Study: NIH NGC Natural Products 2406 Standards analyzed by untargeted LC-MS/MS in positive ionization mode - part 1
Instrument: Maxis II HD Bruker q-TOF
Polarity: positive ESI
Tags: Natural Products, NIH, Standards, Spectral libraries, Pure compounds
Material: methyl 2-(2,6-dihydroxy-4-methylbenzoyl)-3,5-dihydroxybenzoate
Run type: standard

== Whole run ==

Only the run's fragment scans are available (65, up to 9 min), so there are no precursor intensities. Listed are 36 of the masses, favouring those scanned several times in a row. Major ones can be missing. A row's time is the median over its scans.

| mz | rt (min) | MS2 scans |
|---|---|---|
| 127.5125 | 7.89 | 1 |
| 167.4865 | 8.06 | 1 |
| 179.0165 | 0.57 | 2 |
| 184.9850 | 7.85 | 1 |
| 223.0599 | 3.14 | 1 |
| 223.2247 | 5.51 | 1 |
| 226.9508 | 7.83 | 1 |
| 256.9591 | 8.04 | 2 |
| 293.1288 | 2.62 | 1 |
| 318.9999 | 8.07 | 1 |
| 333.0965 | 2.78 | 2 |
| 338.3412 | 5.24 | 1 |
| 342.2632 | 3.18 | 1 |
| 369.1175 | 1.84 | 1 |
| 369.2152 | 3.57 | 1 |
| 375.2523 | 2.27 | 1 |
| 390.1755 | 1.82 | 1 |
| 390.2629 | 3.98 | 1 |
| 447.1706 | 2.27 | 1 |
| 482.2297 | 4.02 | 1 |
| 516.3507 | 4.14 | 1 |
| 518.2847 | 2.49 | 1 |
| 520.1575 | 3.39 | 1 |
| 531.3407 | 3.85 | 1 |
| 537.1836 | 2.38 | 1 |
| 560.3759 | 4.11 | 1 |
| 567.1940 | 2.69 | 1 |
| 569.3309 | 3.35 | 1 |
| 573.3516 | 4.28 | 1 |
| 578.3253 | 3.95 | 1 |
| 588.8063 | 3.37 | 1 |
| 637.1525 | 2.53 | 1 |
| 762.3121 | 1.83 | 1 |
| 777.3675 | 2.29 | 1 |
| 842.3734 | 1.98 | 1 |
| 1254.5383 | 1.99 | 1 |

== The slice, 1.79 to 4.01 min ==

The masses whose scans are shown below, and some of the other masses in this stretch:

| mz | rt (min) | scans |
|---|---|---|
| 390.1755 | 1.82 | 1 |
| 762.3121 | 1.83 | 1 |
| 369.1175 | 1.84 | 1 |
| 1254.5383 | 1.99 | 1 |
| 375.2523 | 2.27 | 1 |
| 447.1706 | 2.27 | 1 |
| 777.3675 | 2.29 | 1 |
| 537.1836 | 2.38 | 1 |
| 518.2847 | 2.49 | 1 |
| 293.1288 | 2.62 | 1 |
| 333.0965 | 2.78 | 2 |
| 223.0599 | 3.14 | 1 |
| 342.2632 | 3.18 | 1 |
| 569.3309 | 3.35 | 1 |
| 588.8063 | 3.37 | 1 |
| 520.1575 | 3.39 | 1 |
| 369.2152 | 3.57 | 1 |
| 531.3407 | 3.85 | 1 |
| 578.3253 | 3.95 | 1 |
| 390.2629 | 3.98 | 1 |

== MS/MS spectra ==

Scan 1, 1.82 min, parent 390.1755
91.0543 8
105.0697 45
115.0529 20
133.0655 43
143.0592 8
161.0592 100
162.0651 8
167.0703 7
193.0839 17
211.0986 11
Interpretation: Fragments: 161.0592 C10H9O2+, 133.0655 C9H9O+, 115.0529 C9H7+, 105.0697 C8H9+. [M+NH4]+ of C17H24O9: Syringin, COc1cc(C=CCO)cc(OC)c1OC1OC(CO)C(O)C(O)C1O, or an isomer much like it.
Ranked candidates for C17H24O9 [M+NH4]+:
- Syringin, COc1cc(C=CCO)cc(OC)c1OC1OC(CO)C(O)C(O)C1O: 0.47
- COc1cc(C=CCO)cc(CO)c1OC1OC(CO)C(O)C(O)C1O: 0.06
- COc1cc(OC2OC(CO)C(O)C(O)C2O)c(OC)cc1C=CCO (in silico): 0.04
- COc1cc(C=CCO)c(OC)c(OC2OC(CO)C(O)C(O)C2O)c1: 0.03
- C=CC(O)c1cc(OC)c(OC2OC(CO)C(O)C(O)C2O)c(OC)c1: 0.03
- not listed: 0.37

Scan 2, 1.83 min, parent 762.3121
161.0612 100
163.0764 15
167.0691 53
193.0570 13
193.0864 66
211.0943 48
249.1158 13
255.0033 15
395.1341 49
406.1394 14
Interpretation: Elutes with scan 1, and the two masses fit one molecule, C17H24O9, as [M+NH4]+ there and [2M+NH4]+ here. [2M+NH4]+ of C17H24O9; probably Syringin, COc1cc(C=CCO)cc(OC)c1OC1OC(CO)C(O)C(O)C1O or a near isomer. This ion alone may not settle the call.

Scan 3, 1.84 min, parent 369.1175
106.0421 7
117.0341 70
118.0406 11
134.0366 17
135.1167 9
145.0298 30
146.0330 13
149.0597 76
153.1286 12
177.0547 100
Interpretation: Ion C17H21O9+, likely [M+H]+ of C17H20O9; structure open. Likely class: Cinnamic acids and derivatives. This scan alone may not settle the call.

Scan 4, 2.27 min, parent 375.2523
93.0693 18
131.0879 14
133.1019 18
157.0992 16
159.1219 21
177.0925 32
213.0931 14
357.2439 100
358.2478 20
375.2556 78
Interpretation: Precursor loses H2O to 357.2439. Fragment formulas: 357.2439 C23H33O3+, 177.0925 C11H13O2+, 133.1019 C10H13+, 93.0693 C7H9+. Tentative composition C23H35O4+.
Ranked candidates for C23H34O4 [M+H]+:
- Digitoxigenin, CC12CCC(O)CC1CCC1C2CCC2(C)C(C3=CC(=O)OC3)CCC12O: 0.28
- CC1OC(=O)C23CCC4C(CCC5CC6(CCC54C)OCCO6)C2CCC13: 0.03
- not listed: 0.69

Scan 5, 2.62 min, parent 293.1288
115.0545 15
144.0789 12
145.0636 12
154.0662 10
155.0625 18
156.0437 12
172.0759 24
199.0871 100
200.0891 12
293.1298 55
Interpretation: Assigned ions: 199.0871 C12H11N2O+, 172.0759 C11H10NO+, 156.0437 C10H6NO+, 145.0636 C10H9O+, 144.0789 C10H10N+, 115.0545 C9H7+. [M+H]+ of C18H16N2O2; best candidate, uncertain: 4-({5-[(4-hydroxyphenyl)methyl]pyrazin-2-yl}methyl)phenol, Oc1ccc(Cc2cnc(Cc3ccc(O)cc3)cn2)cc1. Likely class: Phenols.
Ranked candidates for C18H16N2O2 [M+H]+:
- 4-({5-[(4-hydroxyphenyl)methyl]pyrazin-2-yl}methyl)phenol, Oc1ccc(Cc2cnc(Cc3ccc(O)cc3)cn2)cc1: 0.51
- Lentzeacin C, Oc1ccc(Cc2cncc(Cc3ccc(O)cc3)n2)cc1: 0.04
- not listed: 0.45

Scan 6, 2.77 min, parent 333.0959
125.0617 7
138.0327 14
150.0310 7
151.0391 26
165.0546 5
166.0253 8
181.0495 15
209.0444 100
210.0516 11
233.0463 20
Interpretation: Assigned ions: 233.0463 C12H9O5+, 209.0444 C10H9O5+, 181.0495 C9H9O4+, 165.0546 C9H9O3+, 151.0391 C8H7O3+. [M+H]+ of C17H16O7; a weak lead is sulochrin, COC(=O)c1cc(O)cc(OC)c1C(=O)c1c(O)cc(C)cc1O or something close to it. Likely class: Benzene and substituted derivatives.
Ranked candidates for C17H16O7 [M+H]+:
- COC(=O)c1cc(OC)cc(O)c1C(=O)c1c(O)cc(C)cc1O: 0.07
- sulochrin, COC(=O)c1cc(O)cc(OC)c1C(=O)c1c(O)cc(C)cc1O: 0.07
- 2-(2,6-dihydroxy-4-methylbenzoyl)-3,5-dimethoxybenzoic acid, COc1cc(OC)c(C(=O)c2c(O)cc(C)cc2O)c(C(=O)O)c1: 0.06
- not listed: 0.80

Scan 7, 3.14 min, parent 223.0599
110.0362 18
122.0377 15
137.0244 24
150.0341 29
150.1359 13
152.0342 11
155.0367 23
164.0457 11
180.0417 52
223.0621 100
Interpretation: Tentative composition C11H11O5+.

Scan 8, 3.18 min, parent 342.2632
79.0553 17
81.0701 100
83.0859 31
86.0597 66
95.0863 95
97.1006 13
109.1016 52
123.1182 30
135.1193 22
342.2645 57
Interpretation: Fragment formulas: 123.1182 C9H15+, 109.1016 C8H13+, 95.0863 C7H11+, 86.0597 C4H8NO+, 83.0859 C6H11+, 81.0701 C6H9+. Tentative composition C19H36NO4+.

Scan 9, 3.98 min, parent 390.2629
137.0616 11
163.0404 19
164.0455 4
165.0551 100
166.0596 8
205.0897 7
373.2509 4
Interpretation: Fragment formulas: 165.0551 C9H9O3+, 163.0404 C9H7O3+. [M+NH4]+ of C23H32O4, probably LL-Z1272.Episilon, CC(=CCc1c(O)cc(C)c(C=O)c1O)CCC1(C)C(C)CCC(=O)C1C. Likely class: Prenol lipids.
Ranked candidates for C23H32O4 [M+NH4]+:
- LL-Z1272.Episilon, CC(=CCc1c(O)cc(C)c(C=O)c1O)CCC1(C)C(C)CCC(=O)C1C: 0.75
- C=C(CCC=C(C)CCC=C(C)C)C(O)Cc1c(O)cc(C)c(C=O)c1O: 0.03
- not listed: 0.22

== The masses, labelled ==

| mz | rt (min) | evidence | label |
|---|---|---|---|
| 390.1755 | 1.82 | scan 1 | Syringin or an isomer, C17H24O9 [M+NH4]+ |
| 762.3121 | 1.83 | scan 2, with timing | probably [2M+NH4]+ of the molecule that gives 390.1755 (Syringin or an isomer) |
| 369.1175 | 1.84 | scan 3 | probably C17H20O9 [M+H]+ |
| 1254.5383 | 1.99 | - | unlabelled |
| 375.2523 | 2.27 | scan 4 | tentatively C23H35O4+ |
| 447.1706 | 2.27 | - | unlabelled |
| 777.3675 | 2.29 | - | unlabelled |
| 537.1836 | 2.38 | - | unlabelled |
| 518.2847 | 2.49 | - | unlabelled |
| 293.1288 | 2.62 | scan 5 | tentatively 4-({5-[(4-hydroxyphenyl)methyl]pyrazin-2-yl}methyl)phenol, C18H16N2O2 [M+H]+ |
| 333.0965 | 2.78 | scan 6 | tentatively sulochrin or an isomer, C17H16O7 [M+H]+ |
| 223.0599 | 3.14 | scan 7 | tentatively C11H11O5+ |
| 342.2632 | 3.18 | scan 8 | tentatively C19H36NO4+ |
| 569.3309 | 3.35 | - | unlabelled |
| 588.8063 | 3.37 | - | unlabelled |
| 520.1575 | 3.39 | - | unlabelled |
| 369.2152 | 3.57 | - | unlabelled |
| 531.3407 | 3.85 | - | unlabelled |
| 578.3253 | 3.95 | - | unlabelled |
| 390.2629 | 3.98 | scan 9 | likely LL-Z1272.Episilon, C23H32O4 [M+NH4]+ |

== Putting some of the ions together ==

- At 1.82 min, 2 masses probably come from one molecule, Syringin or an isomer (C17H24O9): 390.1755 [M+NH4]+ and 762.3121 [2M+NH4]+.